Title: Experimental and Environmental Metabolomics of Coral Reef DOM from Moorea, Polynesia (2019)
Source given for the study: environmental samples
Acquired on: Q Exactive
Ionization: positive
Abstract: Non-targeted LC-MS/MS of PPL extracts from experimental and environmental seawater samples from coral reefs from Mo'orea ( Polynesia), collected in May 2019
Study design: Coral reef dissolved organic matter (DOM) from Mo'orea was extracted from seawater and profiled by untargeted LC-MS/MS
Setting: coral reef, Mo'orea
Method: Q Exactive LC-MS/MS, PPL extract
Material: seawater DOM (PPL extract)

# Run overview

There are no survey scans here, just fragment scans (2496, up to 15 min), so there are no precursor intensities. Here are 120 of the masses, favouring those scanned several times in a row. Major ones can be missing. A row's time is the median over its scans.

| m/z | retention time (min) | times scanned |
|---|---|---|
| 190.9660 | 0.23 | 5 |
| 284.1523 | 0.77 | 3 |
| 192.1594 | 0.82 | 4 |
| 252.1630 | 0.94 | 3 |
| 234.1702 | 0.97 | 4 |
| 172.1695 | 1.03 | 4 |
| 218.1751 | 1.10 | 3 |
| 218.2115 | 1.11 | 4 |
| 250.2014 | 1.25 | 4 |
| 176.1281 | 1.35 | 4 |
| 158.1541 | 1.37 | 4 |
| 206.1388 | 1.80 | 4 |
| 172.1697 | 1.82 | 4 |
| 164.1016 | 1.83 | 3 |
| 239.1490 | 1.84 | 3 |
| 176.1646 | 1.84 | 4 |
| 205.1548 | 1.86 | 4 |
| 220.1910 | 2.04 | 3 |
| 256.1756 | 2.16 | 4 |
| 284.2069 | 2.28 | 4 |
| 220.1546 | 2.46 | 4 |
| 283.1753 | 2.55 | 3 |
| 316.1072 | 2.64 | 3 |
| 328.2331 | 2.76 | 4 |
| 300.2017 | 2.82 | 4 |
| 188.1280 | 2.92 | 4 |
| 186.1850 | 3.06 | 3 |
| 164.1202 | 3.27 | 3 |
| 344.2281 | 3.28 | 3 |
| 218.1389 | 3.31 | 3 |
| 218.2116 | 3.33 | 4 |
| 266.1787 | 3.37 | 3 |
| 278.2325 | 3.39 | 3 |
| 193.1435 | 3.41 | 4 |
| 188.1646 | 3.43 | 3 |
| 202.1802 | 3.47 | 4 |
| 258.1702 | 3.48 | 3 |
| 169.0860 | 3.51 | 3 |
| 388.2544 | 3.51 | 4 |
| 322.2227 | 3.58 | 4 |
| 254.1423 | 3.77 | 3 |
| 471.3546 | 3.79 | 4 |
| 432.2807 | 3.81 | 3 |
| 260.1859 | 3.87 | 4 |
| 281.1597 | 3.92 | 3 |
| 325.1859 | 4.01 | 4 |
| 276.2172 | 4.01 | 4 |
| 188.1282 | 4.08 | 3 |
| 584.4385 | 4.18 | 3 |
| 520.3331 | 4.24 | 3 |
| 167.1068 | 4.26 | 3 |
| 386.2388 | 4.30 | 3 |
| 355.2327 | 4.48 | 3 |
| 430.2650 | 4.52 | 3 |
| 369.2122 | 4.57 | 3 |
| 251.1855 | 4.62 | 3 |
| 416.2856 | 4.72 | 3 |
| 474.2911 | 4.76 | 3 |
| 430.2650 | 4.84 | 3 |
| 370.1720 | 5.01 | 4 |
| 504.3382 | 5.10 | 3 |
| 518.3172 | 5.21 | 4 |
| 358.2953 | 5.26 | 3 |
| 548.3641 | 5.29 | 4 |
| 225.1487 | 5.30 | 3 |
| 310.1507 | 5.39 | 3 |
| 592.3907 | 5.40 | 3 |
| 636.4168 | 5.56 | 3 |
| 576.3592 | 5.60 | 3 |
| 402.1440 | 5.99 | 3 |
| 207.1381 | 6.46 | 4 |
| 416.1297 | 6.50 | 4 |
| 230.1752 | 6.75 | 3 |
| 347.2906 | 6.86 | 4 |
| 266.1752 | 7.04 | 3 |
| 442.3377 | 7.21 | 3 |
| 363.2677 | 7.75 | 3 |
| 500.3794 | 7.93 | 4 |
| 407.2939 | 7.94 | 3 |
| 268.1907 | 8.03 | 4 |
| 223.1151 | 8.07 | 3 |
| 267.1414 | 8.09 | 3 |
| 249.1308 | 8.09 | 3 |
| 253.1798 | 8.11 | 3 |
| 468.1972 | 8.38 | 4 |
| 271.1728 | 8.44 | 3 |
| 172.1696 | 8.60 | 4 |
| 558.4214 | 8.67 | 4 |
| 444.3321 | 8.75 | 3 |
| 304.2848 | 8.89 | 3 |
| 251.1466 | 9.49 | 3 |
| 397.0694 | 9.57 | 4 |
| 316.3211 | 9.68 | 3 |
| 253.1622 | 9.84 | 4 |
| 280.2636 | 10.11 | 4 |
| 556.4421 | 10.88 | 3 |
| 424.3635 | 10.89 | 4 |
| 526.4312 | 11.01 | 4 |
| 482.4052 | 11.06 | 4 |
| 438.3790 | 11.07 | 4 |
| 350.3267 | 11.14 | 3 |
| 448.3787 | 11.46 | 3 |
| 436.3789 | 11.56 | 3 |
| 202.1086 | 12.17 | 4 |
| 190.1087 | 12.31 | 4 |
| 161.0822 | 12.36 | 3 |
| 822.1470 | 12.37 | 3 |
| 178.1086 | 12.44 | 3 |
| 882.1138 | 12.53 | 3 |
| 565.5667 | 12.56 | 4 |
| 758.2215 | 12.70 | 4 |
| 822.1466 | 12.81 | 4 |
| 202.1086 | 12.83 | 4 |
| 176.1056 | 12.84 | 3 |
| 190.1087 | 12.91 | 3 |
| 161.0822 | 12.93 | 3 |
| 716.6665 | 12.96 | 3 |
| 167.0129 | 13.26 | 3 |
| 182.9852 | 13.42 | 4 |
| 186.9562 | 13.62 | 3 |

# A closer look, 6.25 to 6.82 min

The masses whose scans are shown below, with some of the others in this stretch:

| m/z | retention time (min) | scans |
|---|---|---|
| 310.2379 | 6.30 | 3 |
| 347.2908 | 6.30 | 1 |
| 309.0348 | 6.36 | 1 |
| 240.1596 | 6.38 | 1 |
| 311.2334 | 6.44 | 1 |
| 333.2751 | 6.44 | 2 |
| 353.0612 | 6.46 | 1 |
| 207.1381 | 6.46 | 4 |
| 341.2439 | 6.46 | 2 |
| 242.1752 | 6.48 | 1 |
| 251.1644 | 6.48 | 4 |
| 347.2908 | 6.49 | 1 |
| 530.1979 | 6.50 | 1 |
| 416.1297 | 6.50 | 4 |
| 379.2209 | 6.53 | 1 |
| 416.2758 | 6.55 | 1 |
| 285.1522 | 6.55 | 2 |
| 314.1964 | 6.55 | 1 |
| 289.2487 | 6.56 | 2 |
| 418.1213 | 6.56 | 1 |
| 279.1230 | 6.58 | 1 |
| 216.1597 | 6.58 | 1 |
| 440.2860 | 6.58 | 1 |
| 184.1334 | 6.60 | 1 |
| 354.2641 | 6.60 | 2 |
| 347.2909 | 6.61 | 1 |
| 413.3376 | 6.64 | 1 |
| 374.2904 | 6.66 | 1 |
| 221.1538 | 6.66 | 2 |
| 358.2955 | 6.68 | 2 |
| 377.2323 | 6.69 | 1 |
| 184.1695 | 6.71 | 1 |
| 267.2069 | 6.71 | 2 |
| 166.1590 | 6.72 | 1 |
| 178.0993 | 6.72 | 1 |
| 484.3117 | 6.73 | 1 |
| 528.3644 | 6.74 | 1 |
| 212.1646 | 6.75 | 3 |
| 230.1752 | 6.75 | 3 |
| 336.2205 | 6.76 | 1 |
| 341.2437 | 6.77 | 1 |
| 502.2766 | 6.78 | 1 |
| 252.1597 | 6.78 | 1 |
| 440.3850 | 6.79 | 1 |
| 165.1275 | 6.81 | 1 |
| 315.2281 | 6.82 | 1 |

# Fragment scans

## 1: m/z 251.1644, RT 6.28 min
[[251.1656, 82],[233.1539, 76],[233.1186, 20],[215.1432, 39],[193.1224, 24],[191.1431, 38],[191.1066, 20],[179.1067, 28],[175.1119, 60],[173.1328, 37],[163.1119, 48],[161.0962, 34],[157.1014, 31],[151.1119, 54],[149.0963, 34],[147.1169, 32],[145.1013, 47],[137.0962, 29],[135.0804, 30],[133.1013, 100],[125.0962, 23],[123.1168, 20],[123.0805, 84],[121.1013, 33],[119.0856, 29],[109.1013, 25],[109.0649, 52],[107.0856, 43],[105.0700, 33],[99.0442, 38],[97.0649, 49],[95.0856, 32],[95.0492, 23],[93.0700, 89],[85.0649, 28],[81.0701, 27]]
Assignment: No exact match. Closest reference: Dihydroartemisinin, CC1CCC2C(C)C(O)OC3OC4(C)CCC1C32OO4 ([M+H-2H2O]+ 249.1485), shifted by +2.0157 (+H2). That gives C15H23O3+. The formula is firmer than the structure.
Assigned peaks:
- 81.0701: C6H9+
- 85.0649: C5H9O+
- 93.0700: C7H9+
- 95.0492: C6H7O+
- 95.0856: C7H11+
- 97.0649: C6H9O+
- 105.0700: C8H9+
- 107.0856: C8H11+
- 109.0649: C7H9O+
- 109.1013: C8H13+
- 119.0856: C9H11+
- 121.1013: C9H13+
- 123.0805: C8H11O+
- 123.1168: C9H15+
- 125.0962: C8H13O+
- 133.1013: C10H13+
- 135.0804: C9H11O+
- 137.0962: C9H13O+
- 145.1013: C11H13+
- 147.1169: C11H15+
- 149.0963: C10H13O+
- 151.1119: C10H15O+
- 157.1014: C12H13+
- 161.0962: C11H13O+ loss of C4H10O2
- 163.1119: C11H15O+ loss of C4H8O2
- 173.1328: C13H17+ loss of C2H6O3
- 175.1119: C12H15O+ loss of C3H8O2
- 179.1067: C11H15O2+ loss of C4H8O
- 191.1066: C12H15O2+ loss of C3H8O
- 191.1431: C13H19O+ loss of C2H4O2
- 193.1224: C12H17O2+ loss of C3H6O
- 215.1432: C15H19O+ loss of 2 H2O
- 233.1539: C15H21O2+ loss of H2O
- 251.1656: precursor

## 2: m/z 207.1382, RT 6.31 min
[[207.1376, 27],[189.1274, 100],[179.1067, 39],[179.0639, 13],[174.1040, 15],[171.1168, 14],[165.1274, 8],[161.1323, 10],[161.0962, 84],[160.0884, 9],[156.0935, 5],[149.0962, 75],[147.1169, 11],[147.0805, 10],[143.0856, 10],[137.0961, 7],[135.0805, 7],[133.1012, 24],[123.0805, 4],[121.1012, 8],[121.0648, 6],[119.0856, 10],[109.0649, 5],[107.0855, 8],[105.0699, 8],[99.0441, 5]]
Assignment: Likely formula C13H18O2 ([M+H]+, ion C13H19O2+). Confidence 0.89.
Assigned peaks:
- 99.0441: C5H7O2+
- 105.0699: C8H9+
- 107.0855: C8H11+
- 109.0649: C7H9O+ loss of C6H10O
- 119.0856: C9H11+ loss of C4H8O2
- 121.0648: C8H9O+ loss of C5H10O
- 121.1012: C9H13+ loss of C4H6O2
- 123.0805: C8H11O+ loss of C5H8O
- 133.1012: C10H13+ loss of C3H6O2
- 135.0805: C9H11O+ loss of C4H8O
- 137.0961: C9H13O+ loss of C4H6O
- 143.0856: C11H11+
- 147.0805: C10H11O+ loss of C3H8O
- 147.1169: C11H15+ loss of C2H4O2
- 149.0962: C10H13O+ loss of C3H6O
- 161.0962: C11H13O+ loss of C2H6O
- 161.1323: C12H17+ loss of CH2O2
- 165.1274: C11H17O+ loss of C2H2O
- 171.1168: C13H15+ loss of 2 H2O
- 174.1040: C12H14O+•
- 179.1067: C11H15O2+ loss of C2H4
- 189.1274: C13H17O+ loss of H2O
- 207.1376: precursor

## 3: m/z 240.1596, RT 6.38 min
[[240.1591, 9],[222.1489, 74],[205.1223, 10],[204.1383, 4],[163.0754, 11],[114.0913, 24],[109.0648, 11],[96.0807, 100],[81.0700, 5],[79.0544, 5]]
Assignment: Ion formula C13H22NO3+; adduct and structure open. Confidence 1.00.
Assigned peaks:
- 79.0544: C6H7+
- 81.0700: C6H9+
- 96.0807: C6H10N+
- 109.0648: C7H9O+
- 114.0913: C6H12NO+
- 163.0754: C10H11O2+
- 204.1383: C13H18NO+ loss of 2 H2O
- 205.1223: C13H17O2+ loss of H2O + NH3
- 222.1489: C13H20NO2+ loss of H2O
- 240.1591: precursor

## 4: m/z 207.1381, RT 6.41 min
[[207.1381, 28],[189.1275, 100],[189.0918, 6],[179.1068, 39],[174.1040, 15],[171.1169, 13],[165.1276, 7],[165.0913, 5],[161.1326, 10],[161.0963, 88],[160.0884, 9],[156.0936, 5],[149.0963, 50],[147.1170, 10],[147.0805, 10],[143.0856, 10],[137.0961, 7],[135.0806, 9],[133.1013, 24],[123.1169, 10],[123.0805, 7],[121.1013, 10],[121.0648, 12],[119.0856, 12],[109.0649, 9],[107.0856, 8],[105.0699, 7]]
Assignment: Ion formula C13H19O2+; adduct and structure open. Confidence 1.00.
Assigned peaks:
- 105.0699: C8H9+
- 107.0856: C8H11+
- 109.0649: C7H9O+ loss of C6H10O
- 119.0856: C9H11+ loss of C4H8O2
- 121.0648: C8H9O+ loss of C5H10O
- 121.1013: C9H13+ loss of C4H6O2
- 123.0805: C8H11O+ loss of C5H8O
- 123.1169: C9H15+ loss of C4H4O2
- 133.1013: C10H13+ loss of C3H6O2
- 135.0806: C9H11O+ loss of C4H8O
- 137.0961: C9H13O+ loss of C4H6O
- 143.0856: C11H11+
- 147.0805: C10H11O+ loss of C3H8O
- 147.1170: C11H15+ loss of C2H4O2
- 149.0963: C10H13O+ loss of C3H6O
- 161.0963: C11H13O+ loss of C2H6O
- 161.1326: C12H17+ loss of CH2O2
- 165.0913: C10H13O2+ loss of C3H6
- 165.1276: C11H17O+ loss of C2H2O
- 171.1169: C13H15+ loss of 2 H2O
- 174.1040: C12H14O+•
- 179.1068: C11H15O2+ loss of C2H4
- 189.1275: C13H17O+ loss of H2O
- 207.1381: precursor

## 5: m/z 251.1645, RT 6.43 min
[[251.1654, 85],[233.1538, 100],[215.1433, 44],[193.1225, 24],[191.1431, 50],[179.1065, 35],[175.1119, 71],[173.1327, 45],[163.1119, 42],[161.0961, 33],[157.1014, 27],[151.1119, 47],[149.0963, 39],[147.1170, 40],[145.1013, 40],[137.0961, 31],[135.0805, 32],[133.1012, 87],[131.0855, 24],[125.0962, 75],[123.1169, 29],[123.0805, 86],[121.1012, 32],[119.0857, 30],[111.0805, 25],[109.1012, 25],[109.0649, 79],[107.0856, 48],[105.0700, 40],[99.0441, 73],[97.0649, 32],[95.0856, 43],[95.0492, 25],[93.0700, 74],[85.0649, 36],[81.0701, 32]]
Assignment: Likely formula C15H22O3 ([M+H]+, ion C15H23O3+). Confidence 0.79.
Assigned peaks:
- 81.0701: C6H9+
- 85.0649: C5H9O+
- 93.0700: C7H9+
- 95.0492: C6H7O+
- 95.0856: C7H11+
- 97.0649: C6H9O+
- 99.0441: C5H7O2+
- 105.0700: C8H9+
- 107.0856: C8H11+
- 109.0649: C7H9O+
- 109.1012: C8H13+
- 111.0805: C7H11O+
- 119.0857: C9H11+
- 121.1012: C9H13+
- 123.0805: C8H11O+
- 123.1169: C9H15+
- 125.0962: C8H13O+
- 131.0855: C10H11+
- 133.1012: C10H13+
- 135.0805: C9H11O+
- 137.0961: C9H13O+
- 145.1013: C11H13+
- 147.1170: C11H15+
- 149.0963: C10H13O+
- 151.1119: C10H15O+
- 157.1014: C12H13+
- 161.0961: C11H13O+ loss of C4H10O2
- 163.1119: C11H15O+ loss of C4H8O2
- 173.1327: C13H17+ loss of C2H6O3
- 175.1119: C12H15O+ loss of C3H8O2
- 179.1065: C11H15O2+ loss of C4H8O
- 191.1431: C13H19O+ loss of C2H4O2
- 193.1225: C12H17O2+ loss of C3H6O
- 215.1433: C15H19O+ loss of 2 H2O
- 233.1538: C15H21O2+ loss of H2O
- 251.1654: precursor

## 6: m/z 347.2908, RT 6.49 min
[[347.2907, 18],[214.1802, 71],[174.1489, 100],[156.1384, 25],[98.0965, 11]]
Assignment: Ion formula C18H39N2O4+; adduct and structure open. Confidence 0.92.
Assigned peaks:
- 98.0965: C6H12N+
- 156.1384: C9H18NO+
- 174.1489: C9H20NO2+
- 214.1802: C12H24NO2+
- 347.2907: precursor

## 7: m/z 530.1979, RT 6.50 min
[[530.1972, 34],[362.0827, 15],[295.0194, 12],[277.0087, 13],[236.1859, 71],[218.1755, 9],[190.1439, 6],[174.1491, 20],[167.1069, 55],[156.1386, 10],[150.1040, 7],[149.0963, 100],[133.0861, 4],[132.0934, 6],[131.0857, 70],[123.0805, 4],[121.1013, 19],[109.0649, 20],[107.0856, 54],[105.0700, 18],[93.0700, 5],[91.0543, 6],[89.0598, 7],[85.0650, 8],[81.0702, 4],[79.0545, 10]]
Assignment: Ranked ion formulas (unconfirmed): C22H32N3O12+ 0.59. The first would be C22H31N3O12 as [M+H]+. Under C22H32N3O12+: fragment formulas: 362.0827 C12H16N3O10+, 295.0194 C11H7N2O8+, 236.1859 C11H26NO4+, 218.1755 C11H24NO3+, 190.1439 C9H20NO3+, 174.1491 C9H20NO2+, 167.1069 C10H15O2+, 156.1386 C9H18NO+, 149.0963 C10H13O+, 133.0861 C6H13O3+, 131.0857 C10H11+, 123.0805 C8H11O+, 121.1013 C9H13+, 109.0649 C7H9O+, 107.0856 C8H11+, 105.0700 C8H9+, 93.0700 C7H9+, 91.0543 C7H7+, 89.0598 C4H9O2+, 85.0650 C5H9O+, 81.0702 C6H9+, 79.0545 C6H7+.

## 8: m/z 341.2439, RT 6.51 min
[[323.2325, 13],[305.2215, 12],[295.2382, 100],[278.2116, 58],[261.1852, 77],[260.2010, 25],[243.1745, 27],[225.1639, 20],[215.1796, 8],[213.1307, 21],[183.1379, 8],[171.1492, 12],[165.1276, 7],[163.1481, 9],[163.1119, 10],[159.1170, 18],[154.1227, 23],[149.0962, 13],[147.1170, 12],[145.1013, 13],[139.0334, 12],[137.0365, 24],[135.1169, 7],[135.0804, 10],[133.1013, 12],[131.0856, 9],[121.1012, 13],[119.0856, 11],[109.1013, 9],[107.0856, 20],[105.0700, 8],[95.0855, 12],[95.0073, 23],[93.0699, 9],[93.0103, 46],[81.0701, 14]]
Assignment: Ion formula C18H33N2O4+; adduct and structure open. Confidence 0.99.
Assigned peaks:
- 81.0701: C6H9+
- 93.0699: C7H9+
- 95.0855: C7H11+
- 105.0700: C8H9+
- 107.0856: C8H11+
- 109.1013: C8H13+
- 119.0856: C9H11+
- 121.1012: C9H13+
- 131.0856: C10H11+
- 133.1013: C10H13+
- 135.0804: C9H11O+
- 135.1169: C10H15+
- 145.1013: C11H13+
- 147.1170: C11H15+
- 149.0962: C10H13O+
- 154.1227: C9H16NO+
- 159.1170: C12H15+
- 163.1119: C11H15O+
- 163.1481: C12H19+
- 165.1276: C11H17O+
- 171.1492: C9H19N2O+
- 183.1379: C11H19O2+
- 215.1796: C16H23+
- 225.1639: C17H21+
- 243.1745: C17H23O+
- 260.2010: C17H26NO+
- 261.1852: C17H25O2+
- 278.2116: C17H28NO2+ loss of CH5NO2
- 295.2382: C17H31N2O2+ loss of CH2O2
- 323.2325: C18H31N2O3+ loss of H2O

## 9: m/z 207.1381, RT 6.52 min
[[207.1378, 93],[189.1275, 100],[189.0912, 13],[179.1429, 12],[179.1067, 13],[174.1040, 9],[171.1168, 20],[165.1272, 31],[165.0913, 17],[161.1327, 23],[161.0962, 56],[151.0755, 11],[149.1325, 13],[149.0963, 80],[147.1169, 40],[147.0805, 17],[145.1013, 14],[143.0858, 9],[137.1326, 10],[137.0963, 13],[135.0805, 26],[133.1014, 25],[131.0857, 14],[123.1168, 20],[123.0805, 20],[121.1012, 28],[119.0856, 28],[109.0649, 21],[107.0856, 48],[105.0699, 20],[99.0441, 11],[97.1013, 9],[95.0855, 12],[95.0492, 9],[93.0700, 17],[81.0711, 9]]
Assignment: Ion formula C13H19O2+; adduct and structure open. Confidence 1.00.
Assigned peaks:
- 93.0700: C7H9+
- 95.0492: C6H7O+
- 95.0855: C7H11+
- 97.1013: C7H13+
- 99.0441: C5H7O2+
- 105.0699: C8H9+
- 107.0856: C8H11+
- 109.0649: C7H9O+ loss of C6H10O
- 119.0856: C9H11+ loss of C4H8O2
- 121.1012: C9H13+ loss of C4H6O2
- 123.0805: C8H11O+ loss of C5H8O
- 123.1168: C9H15+ loss of C4H4O2
- 131.0857: C10H11+ loss of C3H8O2
- 133.1014: C10H13+ loss of C3H6O2
- 135.0805: C9H11O+ loss of C4H8O
- 137.0963: C9H13O+ loss of C4H6O
- 137.1326: C10H17+ loss of C3H2O2
- 143.0858: C11H11+
- 145.1013: C11H13+ loss of C2H6O2
- 147.0805: C10H11O+ loss of C3H8O
- 147.1169: C11H15+ loss of C2H4O2
- 149.0963: C10H13O+ loss of C3H6O
- 149.1325: C11H17+ loss of C2H2O2
- 151.0755: C9H11O2+ loss of C4H8
- 161.0962: C11H13O+ loss of C2H6O
- 161.1327: C12H17+ loss of CH2O2
- 165.0913: C10H13O2+ loss of C3H6
- 165.1272: C11H17O+ loss of C2H2O
- 171.1168: C13H15+ loss of 2 H2O
- 179.1067: C11H15O2+ loss of C2H4
- 179.1429: C12H19O+ loss of CO
- 189.1275: C13H17O+ loss of H2O
- 207.1378: precursor

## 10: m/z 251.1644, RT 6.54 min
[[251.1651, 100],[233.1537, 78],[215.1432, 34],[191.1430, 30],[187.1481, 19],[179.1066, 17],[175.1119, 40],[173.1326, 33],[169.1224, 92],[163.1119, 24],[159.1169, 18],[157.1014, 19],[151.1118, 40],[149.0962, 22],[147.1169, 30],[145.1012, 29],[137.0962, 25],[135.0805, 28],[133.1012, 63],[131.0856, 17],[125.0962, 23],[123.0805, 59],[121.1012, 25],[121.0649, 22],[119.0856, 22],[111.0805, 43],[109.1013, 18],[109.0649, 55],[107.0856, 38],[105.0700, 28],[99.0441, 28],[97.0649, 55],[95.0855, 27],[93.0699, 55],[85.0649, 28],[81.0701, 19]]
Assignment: Ion formula C15H23O3+; adduct and structure open. Confidence 1.00.
Assigned peaks:
- 81.0701: C6H9+
- 85.0649: C5H9O+
- 93.0699: C7H9+
- 95.0855: C7H11+
- 97.0649: C6H9O+
- 99.0441: C5H7O2+
- 105.0700: C8H9+
- 107.0856: C8H11+
- 109.0649: C7H9O+
- 109.1013: C8H13+
- 111.0805: C7H11O+
- 119.0856: C9H11+
- 121.0649: C8H9O+
- 121.1012: C9H13+
- 123.0805: C8H11O+
- 125.0962: C8H13O+
- 131.0856: C10H11+
- 133.1012: C10H13+
- 135.0805: C9H11O+
- 137.0962: C9H13O+
- 145.1012: C11H13+
- 147.1169: C11H15+
- 149.0962: C10H13O+
- 151.1118: C10H15O+
- 157.1014: C12H13+
- 159.1169: C12H15+ loss of C3H8O3
- 163.1119: C11H15O+ loss of C4H8O2
- 169.1224: C10H17O2+ loss of C5H6O
- 173.1326: C13H17+ loss of C2H6O3
- 175.1119: C12H15O+ loss of C3H8O2
- 179.1066: C11H15O2+ loss of C4H8O
- 187.1481: C14H19+ loss of CH2O2 + H2O
- 191.1430: C13H19O+ loss of C2H4O2
- 215.1432: C15H19O+ loss of 2 H2O
- 233.1537: C15H21O2+ loss of H2O
- 251.1651: precursor

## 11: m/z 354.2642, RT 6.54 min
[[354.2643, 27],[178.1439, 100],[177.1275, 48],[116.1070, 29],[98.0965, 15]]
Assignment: Ion formula C20H36NO4+; adduct and structure open. Confidence 0.97. Class: Benzene and substituted derivatives.
Assigned peaks:
- 98.0965: C6H12N+
- 116.1070: C6H14NO+
- 177.1275: C12H17O+
- 178.1439: C8H20NO3+
- 354.2643: precursor

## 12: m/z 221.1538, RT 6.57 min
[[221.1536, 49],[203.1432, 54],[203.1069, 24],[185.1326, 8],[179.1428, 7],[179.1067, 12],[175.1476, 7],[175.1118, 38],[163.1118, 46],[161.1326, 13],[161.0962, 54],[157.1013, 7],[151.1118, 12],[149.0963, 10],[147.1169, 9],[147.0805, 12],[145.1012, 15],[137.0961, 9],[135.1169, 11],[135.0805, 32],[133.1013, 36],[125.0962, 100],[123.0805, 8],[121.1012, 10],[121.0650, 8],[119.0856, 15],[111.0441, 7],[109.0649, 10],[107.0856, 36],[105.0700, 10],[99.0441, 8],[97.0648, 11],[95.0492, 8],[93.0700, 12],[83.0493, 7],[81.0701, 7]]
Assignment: Ion formula C14H21O2+; adduct and structure open. Confidence 1.00.
Assigned peaks:
- 81.0701: C6H9+
- 83.0493: C5H7O+
- 93.0700: C7H9+
- 95.0492: C6H7O+
- 97.0648: C6H9O+
- 99.0441: C5H7O2+
- 105.0700: C8H9+
- 107.0856: C8H11+
- 109.0649: C7H9O+
- 111.0441: C6H7O2+
- 119.0856: C9H11+
- 121.0650: C8H9O+
- 121.1012: C9H13+
- 123.0805: C8H11O+ loss of C6H10O
- 125.0962: C8H13O+ loss of C6H8O
- 133.1013: C10H13+ loss of C4H8O2
- 135.0805: C9H11O+ loss of C5H10O
- 135.1169: C10H15+ loss of C4H6O2
- 137.0961: C9H13O+ loss of C5H8O
- 145.1012: C11H13+ loss of C3H8O2
- 147.0805: C10H11O+ loss of C4H10O
- 147.1169: C11H15+ loss of C3H6O2
- 149.0963: C10H13O+ loss of C4H8O
- 151.1118: C10H15O+ loss of C4H6O
- 157.1013: C12H13+
- 161.0962: C11H13O+ loss of C3H8O
- 161.1326: C12H17+ loss of C2H4O2
- 163.1118: C11H15O+ loss of C3H6O
- 175.1118: C12H15O+ loss of C2H6O
- 175.1476: C13H19+ loss of CH2O2
- 179.1067: C11H15O2+ loss of C3H6
- 179.1428: C12H19O+ loss of C2H2O
- 185.1326: C14H17+ loss of 2 H2O
- 203.1432: C14H19O+ loss of H2O
- 221.1536: precursor

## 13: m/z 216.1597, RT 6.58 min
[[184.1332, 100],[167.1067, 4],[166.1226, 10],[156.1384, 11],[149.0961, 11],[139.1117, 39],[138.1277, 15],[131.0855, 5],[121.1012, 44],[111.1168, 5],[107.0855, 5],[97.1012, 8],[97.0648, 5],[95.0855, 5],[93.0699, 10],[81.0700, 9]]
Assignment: Likely formula C11H21NO3 ([M+H]+, ion C11H22NO3+). Confidence 1.00. Class: Fatty Acyls.
Assigned peaks:
- 81.0700: C6H9+
- 93.0699: C7H9+
- 95.0855: C7H11+
- 97.0648: C6H9O+
- 97.1012: C7H13+
- 107.0855: C8H11+
- 111.1168: C8H15+
- 121.1012: C9H13+
- 131.0855: C10H11+
- 138.1277: C9H16N+ loss of C2H6O3
- 139.1117: C9H15O+ loss of C2H7NO2
- 149.0961: C10H13O+
- 156.1384: C9H18NO+ loss of C2H4O2
- 166.1226: C10H16NO+
- 167.1067: C10H15O2+
- 184.1332: C10H18NO2+ loss of CH4O

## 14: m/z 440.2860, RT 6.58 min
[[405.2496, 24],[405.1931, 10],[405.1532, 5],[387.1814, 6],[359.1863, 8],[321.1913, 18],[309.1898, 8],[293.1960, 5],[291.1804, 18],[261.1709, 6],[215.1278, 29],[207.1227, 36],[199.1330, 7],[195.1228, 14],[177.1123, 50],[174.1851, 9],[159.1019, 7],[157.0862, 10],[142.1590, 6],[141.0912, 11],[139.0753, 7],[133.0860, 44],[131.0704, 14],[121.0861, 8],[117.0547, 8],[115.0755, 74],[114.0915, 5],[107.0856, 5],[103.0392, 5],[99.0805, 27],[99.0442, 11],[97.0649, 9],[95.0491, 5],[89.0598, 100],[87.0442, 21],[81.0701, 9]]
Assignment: Likely formula C20H38O9 ([M+NH4]+, ion C20H42NO9+). Confidence 0.81.
Assigned peaks:
- 81.0701: C6H9+
- 87.0442: C4H7O2+
- 89.0598: C4H9O2+
- 95.0491: C6H7O+
- 97.0649: C6H9O+
- 99.0442: C5H7O2+
- 99.0805: C6H11O+
- 103.0392: C4H7O3+
- 107.0856: C8H11+
- 115.0755: C6H11O2+
- 117.0547: C5H9O3+
- 121.0861: C5H13O3+
- 131.0704: C6H11O3+
- 133.0860: C6H13O3+
- 139.0753: C8H11O2+
- 141.0912: C8H13O2+
- 157.0862: C8H13O3+
- 159.1019: C8H15O3+
- 174.1851: C10H24NO+
- 177.1123: C8H17O4+
- 195.1228: C8H19O5+
- 199.1330: C11H19O3+
- 207.1227: C9H19O5+
- 215.1278: C11H19O4+
- 291.1804: C14H27O6+
- 293.1960: C14H29O6+
- 321.1913: C15H29O7+
- 405.2496: C20H37O8+ loss of H2O + NH3

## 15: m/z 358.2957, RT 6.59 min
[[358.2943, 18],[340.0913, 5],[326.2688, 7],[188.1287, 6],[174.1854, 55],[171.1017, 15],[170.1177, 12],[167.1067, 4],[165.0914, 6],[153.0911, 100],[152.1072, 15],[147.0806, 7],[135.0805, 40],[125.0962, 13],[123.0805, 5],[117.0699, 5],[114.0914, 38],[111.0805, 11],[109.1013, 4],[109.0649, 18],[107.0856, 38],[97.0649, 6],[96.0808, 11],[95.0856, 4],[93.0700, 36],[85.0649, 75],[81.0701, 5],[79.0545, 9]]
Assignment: Level 4: C20H40NO4+.
Assigned peaks:
- 79.0545: C6H7+
- 81.0701: C6H9+
- 85.0649: C5H9O+
- 93.0700: C7H9+
- 95.0856: C7H11+
- 97.0649: C6H9O+
- 107.0856: C8H11+
- 109.0649: C7H9O+
- 109.1013: C8H13+
- 111.0805: C7H11O+
- 117.0699: C9H9+
- 123.0805: C8H11O+
- 125.0962: C8H13O+
- 135.0805: C9H11O+
- 147.0806: C10H11O+
- 152.1072: C9H14NO+
- 153.0911: C9H13O2+
- 165.0914: C10H13O2+
- 167.1067: C10H15O2+
- 170.1177: C9H16NO2+
- 171.1017: C9H15O3+
- 174.1854: C10H24NO+
- 188.1287: C9H18NO3+
- 326.2688: C19H36NO3+ loss of CH4O
- 358.2943: precursor

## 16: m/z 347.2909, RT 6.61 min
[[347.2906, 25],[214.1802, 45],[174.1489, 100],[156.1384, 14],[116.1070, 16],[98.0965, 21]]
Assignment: Ion formula C18H39N2O4+; adduct and structure open. Confidence 0.92.
Assigned peaks:
- 98.0965: C6H12N+
- 116.1070: C6H14NO+
- 156.1384: C9H18NO+
- 174.1489: C9H20NO2+
- 214.1802: C12H24NO2+
- 347.2906: precursor

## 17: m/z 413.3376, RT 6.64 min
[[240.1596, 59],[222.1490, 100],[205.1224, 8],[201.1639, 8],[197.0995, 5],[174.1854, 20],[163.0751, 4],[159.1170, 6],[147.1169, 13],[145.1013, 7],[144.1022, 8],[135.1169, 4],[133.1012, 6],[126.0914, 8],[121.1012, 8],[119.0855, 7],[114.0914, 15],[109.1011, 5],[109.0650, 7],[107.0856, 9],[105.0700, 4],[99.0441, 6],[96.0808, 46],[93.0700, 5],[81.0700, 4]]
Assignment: Ranked ion formulas (unconfirmed): C23H45N2O4+ 0.81. The first would be C23H44N2O4 as [M+H]+. Under C23H45N2O4+: assigned product ions: 240.1596 C13H22NO3+, 222.1490 C13H20NO2+, 205.1224 C13H17O2+, 201.1639 C15H21+, 174.1854 C10H24NO+, 163.0751 C10H11O2+, 159.1170 C12H15+, 147.1169 C11H15+, 145.1013 C11H13+, 144.1022 C7H14NO2+, 135.1169 C10H15+, 133.1012 C10H13+, 126.0914 C7H12NO+, 121.1012 C9H13+, 119.0855 C9H11+, 114.0914 C6H12NO+, 109.1011 C8H13+, 109.0650 C7H9O+, 107.0856 C8H11+, 105.0700 C8H9+, 99.0441 C5H7O2+, 96.0808 C6H10N+, 93.0700 C7H9+, 81.0700 C6H9+.

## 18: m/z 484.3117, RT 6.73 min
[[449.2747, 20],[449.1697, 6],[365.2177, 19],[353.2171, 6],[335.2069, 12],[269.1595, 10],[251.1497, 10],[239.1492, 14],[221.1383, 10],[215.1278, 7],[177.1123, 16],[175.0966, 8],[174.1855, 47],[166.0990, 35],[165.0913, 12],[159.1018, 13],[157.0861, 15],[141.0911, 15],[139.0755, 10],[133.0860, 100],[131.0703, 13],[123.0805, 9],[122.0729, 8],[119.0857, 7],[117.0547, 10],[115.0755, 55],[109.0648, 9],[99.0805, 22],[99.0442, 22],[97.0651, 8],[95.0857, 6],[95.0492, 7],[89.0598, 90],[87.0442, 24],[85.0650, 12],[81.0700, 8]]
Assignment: Ion formula probably C22H46NO10+. Confidence 0.79.
Assigned peaks:
- 81.0700: C6H9+
- 85.0650: C5H9O+
- 87.0442: C4H7O2+
- 89.0598: C4H9O2+
- 95.0492: C6H7O+
- 95.0857: C7H11+
- 97.0651: C6H9O+
- 99.0442: C5H7O2+
- 99.0805: C6H11O+
- 109.0648: C7H9O+
- 115.0755: C6H11O2+
- 117.0547: C5H9O3+
- 119.0857: C9H11+
- 123.0805: C8H11O+
- 131.0703: C6H11O3+
- 133.0860: C6H13O3+
- 139.0755: C8H11O2+
- 141.0911: C8H13O2+
- 157.0861: C8H13O3+
- 159.1018: C8H15O3+
- 165.0913: C10H13O2+
- 166.0990: C10H14O2+•
- 174.1855: C10H24NO+
- 175.0966: C8H15O4+
- 177.1123: C8H17O4+
- 215.1278: C11H19O4+
- 221.1383: C10H21O5+
- 239.1492: C10H23O6+
- 251.1497: C11H23O6+
- 269.1595: C11H25O7+
- 335.2069: C16H31O7+
- 353.2171: C16H33O8+
- 365.2177: C17H33O8+
- 449.2747: C22H41O9+ loss of H2O + NH3

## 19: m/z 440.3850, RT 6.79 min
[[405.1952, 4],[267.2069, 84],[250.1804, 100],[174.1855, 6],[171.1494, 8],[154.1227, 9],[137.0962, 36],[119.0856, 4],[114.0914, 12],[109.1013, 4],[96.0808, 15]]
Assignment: Small ions: 174.1855 C10H24NO+, 171.1494 C9H19N2O+, 154.1227 C9H16NO+, 137.0962 C9H13O+, 114.0914 C6H12NO+, 96.0808 C6H10N+. Ranked ion formulas (unconfirmed): C25H50N3O3+ 0.11.

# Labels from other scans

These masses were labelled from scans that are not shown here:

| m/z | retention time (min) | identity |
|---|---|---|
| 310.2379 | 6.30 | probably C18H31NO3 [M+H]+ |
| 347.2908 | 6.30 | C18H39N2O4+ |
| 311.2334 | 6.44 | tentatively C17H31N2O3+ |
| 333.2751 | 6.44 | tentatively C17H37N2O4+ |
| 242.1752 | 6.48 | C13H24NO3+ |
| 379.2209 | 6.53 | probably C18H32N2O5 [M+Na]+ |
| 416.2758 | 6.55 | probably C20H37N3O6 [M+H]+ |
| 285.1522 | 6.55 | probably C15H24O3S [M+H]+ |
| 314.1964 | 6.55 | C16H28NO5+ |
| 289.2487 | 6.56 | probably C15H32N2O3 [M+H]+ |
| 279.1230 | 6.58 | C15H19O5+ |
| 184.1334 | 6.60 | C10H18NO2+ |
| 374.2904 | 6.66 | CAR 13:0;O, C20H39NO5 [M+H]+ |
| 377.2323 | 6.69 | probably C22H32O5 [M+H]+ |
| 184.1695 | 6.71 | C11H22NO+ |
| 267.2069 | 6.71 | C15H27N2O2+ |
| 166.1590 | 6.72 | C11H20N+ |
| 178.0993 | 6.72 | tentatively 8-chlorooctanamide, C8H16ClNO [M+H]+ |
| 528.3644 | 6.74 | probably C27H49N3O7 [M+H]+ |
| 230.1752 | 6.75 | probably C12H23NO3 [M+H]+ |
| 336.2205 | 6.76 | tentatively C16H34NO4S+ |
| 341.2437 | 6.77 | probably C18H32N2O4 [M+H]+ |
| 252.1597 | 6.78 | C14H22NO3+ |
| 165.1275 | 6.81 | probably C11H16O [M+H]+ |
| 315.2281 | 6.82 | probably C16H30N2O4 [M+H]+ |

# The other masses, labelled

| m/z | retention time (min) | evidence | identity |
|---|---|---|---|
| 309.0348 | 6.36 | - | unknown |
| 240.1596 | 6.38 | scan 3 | C13H22NO3+ |
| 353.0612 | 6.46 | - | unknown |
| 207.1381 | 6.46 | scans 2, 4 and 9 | probably C13H18O2 [M+H]+ |
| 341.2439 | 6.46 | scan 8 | C18H33N2O4+ |
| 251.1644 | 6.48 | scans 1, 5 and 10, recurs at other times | probably C15H22O3 [M+H]+ (perhaps background, or a peak's tail) |
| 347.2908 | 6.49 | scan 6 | C18H39N2O4+ |
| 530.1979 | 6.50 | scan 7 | unknown |
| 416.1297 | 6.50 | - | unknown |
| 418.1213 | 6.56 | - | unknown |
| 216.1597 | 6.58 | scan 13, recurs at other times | probably C11H21NO3 [M+H]+ (perhaps background, or a peak's tail) |
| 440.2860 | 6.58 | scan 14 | probably C20H38O9 [M+NH4]+ |
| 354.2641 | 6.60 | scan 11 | C20H36NO4+ |
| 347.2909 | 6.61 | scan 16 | C18H39N2O4+ |
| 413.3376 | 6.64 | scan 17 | unknown |
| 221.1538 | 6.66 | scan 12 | C14H21O2+ |
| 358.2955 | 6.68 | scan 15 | C20H40NO4+ |
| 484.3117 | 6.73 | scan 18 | tentatively C22H46NO10+ |
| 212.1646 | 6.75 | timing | probably [M+H-H2O]+ of the molecule that gives 230.1752 (C12H23NO3) |
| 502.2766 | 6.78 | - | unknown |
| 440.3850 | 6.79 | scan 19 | unknown |

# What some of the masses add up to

- At 6.75 min, 2 masses probably come from one molecule, C12H23NO3: 230.1752 [M+H]+ and 212.1646 [M+H-H2O]+.